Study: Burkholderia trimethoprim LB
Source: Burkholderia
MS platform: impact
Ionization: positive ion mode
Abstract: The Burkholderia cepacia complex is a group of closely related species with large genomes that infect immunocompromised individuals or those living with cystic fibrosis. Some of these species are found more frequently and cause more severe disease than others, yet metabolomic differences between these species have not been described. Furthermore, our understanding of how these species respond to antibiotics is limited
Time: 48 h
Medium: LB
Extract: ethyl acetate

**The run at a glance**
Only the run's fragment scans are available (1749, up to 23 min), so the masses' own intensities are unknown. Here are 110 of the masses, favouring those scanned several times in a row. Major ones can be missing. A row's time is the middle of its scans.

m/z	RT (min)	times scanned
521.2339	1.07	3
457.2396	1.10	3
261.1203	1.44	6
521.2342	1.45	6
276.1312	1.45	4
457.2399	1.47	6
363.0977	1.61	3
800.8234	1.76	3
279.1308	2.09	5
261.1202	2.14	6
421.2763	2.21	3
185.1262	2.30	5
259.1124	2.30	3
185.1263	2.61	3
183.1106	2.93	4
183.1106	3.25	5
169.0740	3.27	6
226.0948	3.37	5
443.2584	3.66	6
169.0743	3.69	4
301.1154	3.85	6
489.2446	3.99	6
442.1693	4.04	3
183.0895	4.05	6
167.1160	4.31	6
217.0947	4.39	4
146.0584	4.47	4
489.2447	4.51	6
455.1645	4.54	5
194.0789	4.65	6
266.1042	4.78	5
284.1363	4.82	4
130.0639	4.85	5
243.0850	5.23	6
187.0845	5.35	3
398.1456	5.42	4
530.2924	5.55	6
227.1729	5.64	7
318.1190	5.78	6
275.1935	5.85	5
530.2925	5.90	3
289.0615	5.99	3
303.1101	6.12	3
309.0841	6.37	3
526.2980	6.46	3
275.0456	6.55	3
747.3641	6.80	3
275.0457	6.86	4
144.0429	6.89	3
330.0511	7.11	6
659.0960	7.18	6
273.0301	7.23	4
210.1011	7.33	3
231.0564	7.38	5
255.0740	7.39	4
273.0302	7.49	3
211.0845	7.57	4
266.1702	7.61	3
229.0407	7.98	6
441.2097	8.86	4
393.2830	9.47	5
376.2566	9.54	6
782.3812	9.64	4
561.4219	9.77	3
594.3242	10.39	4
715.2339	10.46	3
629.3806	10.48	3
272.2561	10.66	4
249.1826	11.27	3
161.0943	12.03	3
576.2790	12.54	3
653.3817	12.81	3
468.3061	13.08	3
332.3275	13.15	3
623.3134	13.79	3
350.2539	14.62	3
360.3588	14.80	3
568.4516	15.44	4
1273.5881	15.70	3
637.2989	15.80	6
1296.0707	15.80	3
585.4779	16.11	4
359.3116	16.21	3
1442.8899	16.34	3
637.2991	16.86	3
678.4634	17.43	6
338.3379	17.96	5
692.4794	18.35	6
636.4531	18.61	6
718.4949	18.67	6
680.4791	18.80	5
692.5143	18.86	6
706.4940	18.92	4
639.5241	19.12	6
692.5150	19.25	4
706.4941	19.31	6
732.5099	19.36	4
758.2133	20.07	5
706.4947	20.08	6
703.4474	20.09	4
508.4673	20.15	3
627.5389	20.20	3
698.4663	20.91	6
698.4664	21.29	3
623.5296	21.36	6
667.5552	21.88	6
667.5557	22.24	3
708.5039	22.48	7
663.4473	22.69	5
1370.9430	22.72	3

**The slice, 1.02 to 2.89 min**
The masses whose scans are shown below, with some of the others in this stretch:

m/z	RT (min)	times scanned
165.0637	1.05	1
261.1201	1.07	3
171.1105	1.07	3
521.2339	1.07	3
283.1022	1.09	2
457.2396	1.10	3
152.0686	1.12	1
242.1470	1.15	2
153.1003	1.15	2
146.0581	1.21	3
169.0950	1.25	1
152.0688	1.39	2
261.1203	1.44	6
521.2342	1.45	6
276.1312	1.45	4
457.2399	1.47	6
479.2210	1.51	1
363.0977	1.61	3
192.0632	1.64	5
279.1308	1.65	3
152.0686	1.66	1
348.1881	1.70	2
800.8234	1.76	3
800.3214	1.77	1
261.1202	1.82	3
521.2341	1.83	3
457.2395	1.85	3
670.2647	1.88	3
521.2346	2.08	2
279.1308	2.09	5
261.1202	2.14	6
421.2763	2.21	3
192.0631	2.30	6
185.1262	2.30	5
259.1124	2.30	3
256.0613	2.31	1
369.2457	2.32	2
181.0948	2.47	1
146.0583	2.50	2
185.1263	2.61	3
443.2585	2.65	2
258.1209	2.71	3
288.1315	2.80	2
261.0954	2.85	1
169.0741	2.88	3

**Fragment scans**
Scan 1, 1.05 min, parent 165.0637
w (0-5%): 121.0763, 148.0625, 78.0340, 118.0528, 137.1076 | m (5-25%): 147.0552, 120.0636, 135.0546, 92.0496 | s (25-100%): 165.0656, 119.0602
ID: Likely formula C8H8N2O2 ([M+H]+, ion C8H9N2O2+). Confidence 0.71.
Fragment ions:
m/z 92.0496 C6H6N+ (loss of C2H3NO2)
m/z 119.0602 C7H7N2+ (loss of CH2O2)
m/z 121.0763 C7H9N2+ (loss of CO2)
m/z 135.0546 C7H7N2O+ (loss of CH2O)
m/z 147.0552 C8H7N2O+ (loss of H2O)
m/z 165.0656 C8H9N2O2+ precursor

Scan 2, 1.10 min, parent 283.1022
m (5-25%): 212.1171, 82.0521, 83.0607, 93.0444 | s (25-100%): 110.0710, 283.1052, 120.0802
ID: Likely cyclo(tyrosyl-prolyl), O=C1NC(Cc2ccc(O)cc2)C(=O)N2CCCC12 or a close isomer (C14H16N2O3, [M+Na]+). This ion alone may not settle the call. Confidence 0.77.
Fragment ions:
m/z 83.0607 C4H7N2+
m/z 93.0444 C5H5N2+
m/z 120.0802 C8H10N+
m/z 283.1052 C14H16N2NaO3+ precursor

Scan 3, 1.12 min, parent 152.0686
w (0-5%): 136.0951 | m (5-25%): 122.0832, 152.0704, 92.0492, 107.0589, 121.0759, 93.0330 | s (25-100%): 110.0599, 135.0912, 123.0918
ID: Likely formula C8H9NO2 ([M+H]+, ion C8H10NO2+). This scan alone may not settle the call. Confidence 0.77.
Candidates for C8H9NO2 [M+H]+, with the chance of each:
4-(Aminomethyl)benzoic acid, NCc1ccc(C(=O)O)cc1 0.08
2-(4-aminooxyphenyl)acetaldehyde, NOc1ccc(CC=O)cc1 0.03
something else 0.89
Fragment ions:
m/z 92.0492 C6H6N+ (loss of C2H4O2)
m/z 93.0330 C6H5O+ (loss of C2H5NO)
m/z 110.0599 C6H8NO+ (loss of C2H2O)
m/z 152.0704 C8H10NO2+ precursor

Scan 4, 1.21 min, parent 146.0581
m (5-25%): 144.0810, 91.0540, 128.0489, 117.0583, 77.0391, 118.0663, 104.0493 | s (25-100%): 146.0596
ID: Ion formula C9H8NO+; adduct and structure open. Confidence 0.92.
Fragment ions:
m/z 77.0391 C6H5+ (loss of C3H3NO)
m/z 91.0540 C7H7+ (loss of C2HNO)
m/z 104.0493 C7H6N+ (loss of C2H2O)
m/z 128.0489 C9H6N+ (loss of H2O)
m/z 146.0596 C9H8NO+ precursor

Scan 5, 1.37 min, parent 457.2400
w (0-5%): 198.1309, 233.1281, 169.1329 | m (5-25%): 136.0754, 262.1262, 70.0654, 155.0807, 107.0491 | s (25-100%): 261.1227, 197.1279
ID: Tentatively Mabetailiamide, CC(C)C1NC(=O)C2CCCN2C(=O)C(Cc2ccc(O)cc2)NC(=O)C2CCCN2C1=O or a related isomer (C24H32N4O5, [M+H]+). Confidence 0.60.
Fragment ions:
m/z 70.0654 C4H8N+
m/z 107.0491 C7H7O+
m/z 136.0754 C8H10NO+
m/z 155.0807 C7H11N2O2+
m/z 197.1279 C10H17N2O2+
m/z 261.1227 C14H17N2O3+

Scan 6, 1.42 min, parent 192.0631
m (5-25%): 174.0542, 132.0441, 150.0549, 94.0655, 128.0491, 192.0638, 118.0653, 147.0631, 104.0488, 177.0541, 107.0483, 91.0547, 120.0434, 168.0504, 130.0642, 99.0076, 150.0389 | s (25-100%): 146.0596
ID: Likely formula C10H9NO3 ([M+H]+, ion C10H10NO3+). Confidence 0.85.
Fragment ions:
m/z 91.0547 C7H7+
m/z 94.0655 C6H8N+ (loss of C4H2O3)
m/z 99.0076 C4H3O3+ (loss of C6H7N)
m/z 104.0488 C7H6N+ (loss of C3H4O3)
m/z 107.0483 C7H7O+ (loss of C3H3NO2)
m/z 118.0653 C8H8N+ (loss of C2H2O3)
m/z 120.0434 C7H6NO+ (loss of C3H4O2)
m/z 128.0491 C9H6N+ (loss of CH2O2 + H2O)
m/z 130.0642 C9H8N+ (loss of CH2O3)
m/z 132.0441 C8H6NO+ (loss of C2H4O2)
m/z 146.0596 C9H8NO+ (loss of CH2O2)
m/z 150.0549 C8H8NO2+ (loss of C2H2O)
m/z 174.0542 C10H8NO2+ (loss of H2O)
m/z 192.0638 C10H10NO3+ precursor

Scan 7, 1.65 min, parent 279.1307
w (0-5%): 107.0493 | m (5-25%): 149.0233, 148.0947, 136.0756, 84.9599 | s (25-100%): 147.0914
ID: [M+H]+ of C14H18N2O4, probably alpha-ribazole, Cc1cc2ncn(C3OC(CO)C(O)C3O)c2cc1C. Confidence 0.80. Class: Nucleoside and nucleotide analogues.
Candidates for C14H18N2O4 [M+H]+, with the chance of each:
alpha-ribazole, Cc1cc2ncn(C3OC(CO)C(O)C3O)c2cc1C 0.80
something else 0.20
Fragment ions:
m/z 107.0493 C7H7O+
m/z 136.0756 C8H10NO+
m/z 147.0914 C9H11N2+ (piece *n1cnc2cc(C)c(C)cc21)
m/z 149.0233 C8H5O3+

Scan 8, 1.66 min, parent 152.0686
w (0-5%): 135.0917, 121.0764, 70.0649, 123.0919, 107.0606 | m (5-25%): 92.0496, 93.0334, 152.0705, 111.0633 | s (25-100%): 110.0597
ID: [M+H]+ of C8H9NO2, probably Acetaminophen, CC(=O)Nc1ccc(O)cc1. Confidence 0.88.
Candidates for C8H9NO2 [M+H]+, with the chance of each:
Acetaminophen, CC(=O)Nc1ccc(O)cc1 0.88
something else 0.12
Fragment ions:
m/z 92.0496 C6H6N+ (loss of C2H4O2)
m/z 93.0334 C6H5O+ (piece *c1ccc(O)cc1)
m/z 110.0597 C6H8NO+ (loss of C2H2O)
m/z 152.0705 C8H10NO2+ precursor

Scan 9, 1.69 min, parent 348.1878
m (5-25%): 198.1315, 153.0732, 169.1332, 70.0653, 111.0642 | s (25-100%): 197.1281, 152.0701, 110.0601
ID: Likely formula C16H27N3O4 ([M+Na]+, ion C16H27N3NaO4+). This scan alone may not settle the call. Confidence 0.78.
Candidates for C16H27N3O4 [M+Na]+, with the chance of each:
Ile-Pro-Pro, CCC(C)C(N)C(=O)N1CCCC1C(=O)N1CCCC1C(=O)O 0.13
Leu-Pro-Pro, CC(C)CC(N)C(=O)N1CCCC1C(=O)N1CCCC1C(=O)O 0.03
something else 0.84
Fragment ions:
m/z 70.0653 C4H8N+
m/z 110.0601 C6H8NO+
m/z 152.0701 C8H10NO2+
m/z 169.1332 C9H17N2O+
m/z 197.1281 C10H17N2O2+

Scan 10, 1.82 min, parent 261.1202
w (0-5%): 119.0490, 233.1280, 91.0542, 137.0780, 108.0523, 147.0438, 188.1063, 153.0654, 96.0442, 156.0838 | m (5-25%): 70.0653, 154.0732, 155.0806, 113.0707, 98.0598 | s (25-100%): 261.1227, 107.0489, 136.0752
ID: Ion formula C14H17N2O3+; adduct and structure open. Confidence 1.00. Class: Carboxylic acids and derivatives. Possibly formed in the source.
Fragment ions:
m/z 70.0653 C4H8N+
m/z 91.0542 C7H7+
m/z 98.0598 C5H8NO+
m/z 107.0489 C7H7O+
m/z 113.0707 C5H9N2O+
m/z 119.0490 C8H7O+
m/z 136.0752 C8H10NO+
m/z 147.0438 C9H7O2+
m/z 154.0732 C7H10N2O2+•
m/z 155.0806 C7H11N2O2+
m/z 233.1280 C13H17N2O2+ (loss of CO)
m/z 261.1227 C14H17N2O3+ precursor

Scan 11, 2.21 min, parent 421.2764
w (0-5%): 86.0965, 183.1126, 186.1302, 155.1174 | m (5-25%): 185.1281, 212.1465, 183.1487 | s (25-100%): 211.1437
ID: Ion formula C22H37N4O4+; adduct and structure open. Confidence 1.00. Class: Carboxylic acids and derivatives.
Fragment ions:
m/z 86.0965 C5H12N+
m/z 183.1487 C10H19N2O+
m/z 185.1281 C9H17N2O2+
m/z 211.1437 C11H19N2O2+

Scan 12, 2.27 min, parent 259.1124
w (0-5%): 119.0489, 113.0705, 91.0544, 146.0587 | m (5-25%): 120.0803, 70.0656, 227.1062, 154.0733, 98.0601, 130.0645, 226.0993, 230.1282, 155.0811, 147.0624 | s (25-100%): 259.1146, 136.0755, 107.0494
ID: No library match. Candidate ion formulas, none certain: C8H15N6O4+, score 0.22. Fragments with one fitting formula: 120.0803 C8H10N+, 113.0705 C5H9N2O+, 107.0494 C7H7O+, 98.0601 C5H8NO+, 91.0544 C7H7+, 70.0656 C4H8N+.

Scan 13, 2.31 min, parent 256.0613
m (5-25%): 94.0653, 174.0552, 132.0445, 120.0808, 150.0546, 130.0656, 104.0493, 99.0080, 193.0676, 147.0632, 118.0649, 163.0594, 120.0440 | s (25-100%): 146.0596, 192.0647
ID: Likely formula C11H13NO4S ([M+H]+, ion C11H14NO4S+). Confidence 0.88.
Candidates for C11H13NO4S [M+H]+, with the chance of each:
CS(=O)C(CC(=O)c1ccccc1N)C(=O)O (in silico) 0.18
something else 0.82
Fragment ions:
m/z 94.0653 C6H8N+
m/z 99.0080 C4H3O3+
m/z 104.0493 C7H6N+
m/z 118.0649 C8H8N+
m/z 120.0440 C7H6NO+
m/z 120.0808 C8H10N+
m/z 130.0656 C9H8N+
m/z 132.0445 C8H6NO+
m/z 146.0596 C9H8NO+
m/z 150.0546 C8H8NO2+
m/z 174.0552 C10H8NO2+
m/z 192.0647 C10H10NO3+ (loss of CH4OS)

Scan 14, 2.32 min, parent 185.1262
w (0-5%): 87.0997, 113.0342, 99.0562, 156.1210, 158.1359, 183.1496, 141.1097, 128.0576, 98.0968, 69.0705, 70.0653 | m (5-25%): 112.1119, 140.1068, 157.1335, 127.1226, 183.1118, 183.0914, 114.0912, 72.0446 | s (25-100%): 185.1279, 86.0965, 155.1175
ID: Likely formula C9H16N2O2 ([M+H]+, ion C9H17N2O2+). Confidence 0.93.
Candidates for C9H16N2O2 [M+H]+, with the chance of each:
3-methyl-6-(2-methylpropyl)piperazine-2,5-dione, CC(C)CC1NC(=O)C(C)NC1=O 0.26
3-[(2S)-Butan-2-yl]-6-methylpiperazine-2,5-dione, CCC(C)C1NC(=O)C(C)NC1=O 0.09
something else 0.65
Fragment ions:
m/z 72.0446 C3H6NO+
m/z 86.0965 C5H12N+ (loss of C4H5NO2)
m/z 99.0562 C4H7N2O+ (loss of C5H10O)
m/z 112.1119 C7H14N+ (loss of C2H3NO2)
m/z 113.0342 C4H5N2O2+ (loss of C5H12)
m/z 114.0912 C6H12NO+ (loss of C3H5NO)
m/z 127.1226 C7H15N2+ (loss of C2H2O2)
m/z 140.1068 C8H14NO+ (loss of CH3NO)
m/z 155.1175 C8H15N2O+ (loss of CH2O)
m/z 157.1335 C8H17N2O+ (loss of CO)
m/z 185.1279 C9H17N2O2+ precursor

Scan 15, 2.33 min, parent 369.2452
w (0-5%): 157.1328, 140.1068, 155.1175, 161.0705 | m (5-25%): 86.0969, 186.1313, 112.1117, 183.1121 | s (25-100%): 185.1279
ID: Comes out with scan 14, and the two masses fit one molecule, C9H16N2O2, as [M+H]+ there and [2M+H]+ here. The ion is then C18H33N4O4+.
Fragment ions:
m/z 86.0969 C5H12N+
m/z 112.1117 C7H14N+
m/z 140.1068 C8H14NO+
m/z 155.1175 C8H15N2O+
m/z 157.1328 C8H17N2O+
m/z 183.1121 C9H15N2O2+
m/z 185.1279 C9H17N2O2+

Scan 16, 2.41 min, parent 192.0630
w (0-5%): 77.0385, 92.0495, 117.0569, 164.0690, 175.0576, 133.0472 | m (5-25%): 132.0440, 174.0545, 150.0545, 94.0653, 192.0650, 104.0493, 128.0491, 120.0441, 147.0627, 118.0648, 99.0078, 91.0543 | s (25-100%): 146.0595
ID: Likely formula C10H9NO3 ([M+H]+, ion C10H10NO3+). Confidence 0.86.
Fragment ions:
m/z 91.0543 C7H7+
m/z 94.0653 C6H8N+ (loss of C4H2O3)
m/z 99.0078 C4H3O3+ (loss of C6H7N)
m/z 104.0493 C7H6N+ (loss of C3H4O3)
m/z 118.0648 C8H8N+ (loss of C2H2O3)
m/z 120.0441 C7H6NO+ (loss of C3H4O2)
m/z 128.0491 C9H6N+ (loss of CH2O2 + H2O)
m/z 132.0440 C8H6NO+ (loss of C2H4O2)
m/z 146.0595 C9H8NO+ (loss of CH2O2)
m/z 150.0545 C8H8NO2+ (loss of C2H2O)
m/z 174.0545 C10H8NO2+ (loss of H2O)
m/z 192.0650 C10H10NO3+ precursor

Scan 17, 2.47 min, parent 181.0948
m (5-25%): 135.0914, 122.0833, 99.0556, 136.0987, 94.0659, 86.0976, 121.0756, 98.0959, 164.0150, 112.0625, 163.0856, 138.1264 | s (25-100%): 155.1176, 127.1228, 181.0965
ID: Ion formula probably C9H13N2O2+. Much of the strong signal is not assigned to this ion.

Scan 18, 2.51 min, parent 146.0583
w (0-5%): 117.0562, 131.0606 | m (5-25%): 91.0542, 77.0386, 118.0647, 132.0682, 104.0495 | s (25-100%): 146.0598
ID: Ion formula C9H8NO+; adduct and structure open. Confidence 1.00.
Fragment ions:
m/z 77.0386 C6H5+ (loss of C3H3NO)
m/z 91.0542 C7H7+ (loss of C2HNO)
m/z 104.0495 C7H6N+ (loss of C2H2O)
m/z 118.0647 C8H8N+ (loss of CO)
m/z 146.0598 C9H8NO+ precursor

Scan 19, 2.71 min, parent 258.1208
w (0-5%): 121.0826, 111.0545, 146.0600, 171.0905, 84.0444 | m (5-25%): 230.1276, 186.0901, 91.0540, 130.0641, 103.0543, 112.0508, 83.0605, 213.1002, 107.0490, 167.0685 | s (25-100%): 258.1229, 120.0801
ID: Likely formula C14H15N3O2 ([M+H]+, ion C14H16N3O2+). Confidence 0.85.
Candidates, with the chance of each:
3-[(2R,5R)-5-benzyl-3,6-dioxopiperazin-2-yl]propanenitrile, N#CCCC1NC(=O)C(Cc2ccccc2)NC1=O as [M+H]+ 0.15
Cyclo(S-Phe-S-Gln), NC(=O)CCC1NC(=O)C(Cc2ccccc2)NC1=O as [M+H-H2O]+ 0.06
something else 0.79
Fragment ions:
m/z 83.0605 C4H7N2+
m/z 84.0444 C4H6NO+
m/z 91.0540 C7H7+
m/z 103.0543 C8H7+
m/z 107.0490 C7H7O+
m/z 111.0545 C5H7N2O+
m/z 112.0508 C4H6N3O+
m/z 120.0801 C8H10N+
m/z 130.0641 C9H8N+
m/z 146.0600 C9H8NO+
m/z 230.1276 C13H16N3O+ (loss of CO)
m/z 258.1229 C14H16N3O2+ precursor

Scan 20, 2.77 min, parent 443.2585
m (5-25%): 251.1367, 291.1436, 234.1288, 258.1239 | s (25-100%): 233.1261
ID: Ion formula C22H36N4NaO4+; adduct and structure open. Confidence 0.97.
Fragment ions:
m/z 233.1261 C11H18N2NaO2+
m/z 251.1367 C11H20N2NaO3+
m/z 258.1239 C14H16N3O2+

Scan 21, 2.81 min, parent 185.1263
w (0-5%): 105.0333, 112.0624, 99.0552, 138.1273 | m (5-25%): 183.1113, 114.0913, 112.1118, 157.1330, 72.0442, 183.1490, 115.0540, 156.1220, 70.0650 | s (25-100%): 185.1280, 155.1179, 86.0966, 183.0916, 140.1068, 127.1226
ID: Likely formula C9H16N2O2 ([M+H]+, ion C9H17N2O2+). Confidence 0.93.
Candidates for C9H16N2O2 [M+H]+, with the chance of each:
3-methyl-6-(2-methylpropyl)piperazine-2,5-dione, CC(C)CC1NC(=O)C(C)NC1=O 0.26
3-[(2S)-Butan-2-yl]-6-methylpiperazine-2,5-dione, CCC(C)C1NC(=O)C(C)NC1=O 0.09
something else 0.65
Fragment ions:
m/z 70.0650 C4H8N+
m/z 72.0442 C3H6NO+
m/z 86.0966 C5H12N+ (loss of C4H5NO2)
m/z 99.0552 C4H7N2O+ (loss of C5H10O)
m/z 112.1118 C7H14N+ (loss of C2H3NO2)
m/z 114.0913 C6H12NO+ (loss of C3H5NO)
m/z 127.1226 C7H15N2+ (loss of C2H2O2)
m/z 140.1068 C8H14NO+ (loss of CH3NO)
m/z 155.1179 C8H15N2O+ (loss of CH2O)
m/z 157.1330 C8H17N2O+ (loss of CO)
m/z 185.1280 C9H17N2O2+ precursor

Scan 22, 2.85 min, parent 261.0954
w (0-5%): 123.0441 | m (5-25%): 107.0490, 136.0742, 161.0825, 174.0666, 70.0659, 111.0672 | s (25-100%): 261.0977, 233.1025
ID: Likely formula C12H12N4O3 ([M+H]+, ion C12H13N4O3+). Confidence 0.89.
Candidates for C12H12N4O3 [M+H]+, with the chance of each:
Nc1ncc(Cc2cc(O)c(C=O)c(O)c2)c(N)n1 (in silico) 0.16
something else 0.84
Fragment ions:
m/z 70.0659 C4H8N+
m/z 107.0490 C7H7O+
m/z 111.0672 C4H7N4+
m/z 123.0441 C7H7O2+
m/z 136.0742 C6H8N4+•
m/z 161.0825 C8H9N4+
m/z 174.0666 C9H8N3O+ (loss of C3H5NO2)
m/z 233.1025 C11H13N4O2+ (loss of CO)
m/z 261.0977 C12H13N4O3+ precursor

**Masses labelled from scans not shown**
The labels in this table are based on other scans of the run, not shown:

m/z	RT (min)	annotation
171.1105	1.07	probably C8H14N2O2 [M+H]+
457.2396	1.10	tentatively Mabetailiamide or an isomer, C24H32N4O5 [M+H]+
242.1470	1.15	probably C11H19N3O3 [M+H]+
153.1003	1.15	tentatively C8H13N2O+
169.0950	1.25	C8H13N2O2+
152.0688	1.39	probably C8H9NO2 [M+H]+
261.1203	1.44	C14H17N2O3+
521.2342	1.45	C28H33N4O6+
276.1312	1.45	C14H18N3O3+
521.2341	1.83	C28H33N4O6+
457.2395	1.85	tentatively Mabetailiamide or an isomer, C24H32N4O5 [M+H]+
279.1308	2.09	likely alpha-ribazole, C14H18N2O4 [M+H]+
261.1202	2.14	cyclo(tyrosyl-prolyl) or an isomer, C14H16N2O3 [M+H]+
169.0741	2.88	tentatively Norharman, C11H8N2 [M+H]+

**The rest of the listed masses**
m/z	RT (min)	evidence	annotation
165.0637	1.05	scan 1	probably C8H8N2O2 [M+H]+
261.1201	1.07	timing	probably [M+H]+ of the molecule that gives 283.1022 (likely cyclo(tyrosyl-prolyl) or an isomer)
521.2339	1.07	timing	probably [2M+H]+ of the molecule that gives 283.1022 (likely cyclo(tyrosyl-prolyl) or an isomer)
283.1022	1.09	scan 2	likely cyclo(tyrosyl-prolyl) or an isomer, C14H16N2O3 [M+Na]+
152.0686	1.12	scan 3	probably C8H9NO2 [M+H]+
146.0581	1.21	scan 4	C9H8NO+
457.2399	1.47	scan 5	tentatively Mabetailiamide or an isomer, C24H32N4O5 [M+H]+
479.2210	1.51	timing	probably [M+Na]+ of the molecule that gives 457.2399 (tentatively Mabetailiamide or an isomer)
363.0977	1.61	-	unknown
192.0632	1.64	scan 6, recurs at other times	probably C10H9NO3 [M+H]+ (perhaps background, or a peak's tail)
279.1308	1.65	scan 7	likely alpha-ribazole, C14H18N2O4 [M+H]+
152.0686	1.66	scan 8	likely Acetaminophen, C8H9NO2 [M+H]+
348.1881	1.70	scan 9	probably C16H27N3O4 [M+Na]+
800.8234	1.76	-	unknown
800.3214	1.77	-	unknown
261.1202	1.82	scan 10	C14H17N2O3+
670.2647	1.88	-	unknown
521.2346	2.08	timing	probably [2M+H]+ of the molecule that gives 261.1202 (cyclo(tyrosyl-prolyl) or an isomer)
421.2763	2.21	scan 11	C22H37N4O4+
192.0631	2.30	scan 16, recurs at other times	probably C10H9NO3 [M+H]+ (perhaps background, or a peak's tail)
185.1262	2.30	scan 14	probably C9H16N2O2 [M+H]+
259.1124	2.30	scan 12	unknown
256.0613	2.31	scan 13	probably C11H13NO4S [M+H]+
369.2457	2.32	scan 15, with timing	probably [2M+H]+ of the molecule that gives 185.1262 (C9H16N2O2)
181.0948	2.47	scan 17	tentatively C9H13N2O2+ (the spectrum may be mixed)
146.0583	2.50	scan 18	C9H8NO+
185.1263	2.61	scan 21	probably C9H16N2O2 [M+H]+
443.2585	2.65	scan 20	C22H36N4NaO4+
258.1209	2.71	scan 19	probably C14H15N3O2 [M+H]+
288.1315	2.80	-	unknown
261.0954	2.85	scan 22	probably C12H12N4O3 [M+H]+

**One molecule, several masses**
- At 1.09 min, 3 masses probably come from one molecule, likely cyclo(tyrosyl-prolyl) or an isomer (C14H16N2O3): 283.1022 [M+Na]+, 261.1201 [M+H]+ and 521.2339 [2M+H]+.
- At 1.47 min, 2 masses probably come from one molecule, tentatively Mabetailiamide or an isomer (C24H32N4O5): 457.2399 [M+H]+ and 479.2210 [M+Na]+.
- At 2.14 min, 2 masses probably come from one molecule, cyclo(tyrosyl-prolyl) or an isomer (C14H16N2O3): 261.1202 [M+H]+ and 521.2346 [2M+H]+.
- At 2.30 min, 2 masses probably come from one molecule, C9H16N2O2: 185.1262 [M+H]+ and 369.2457 [2M+H]+.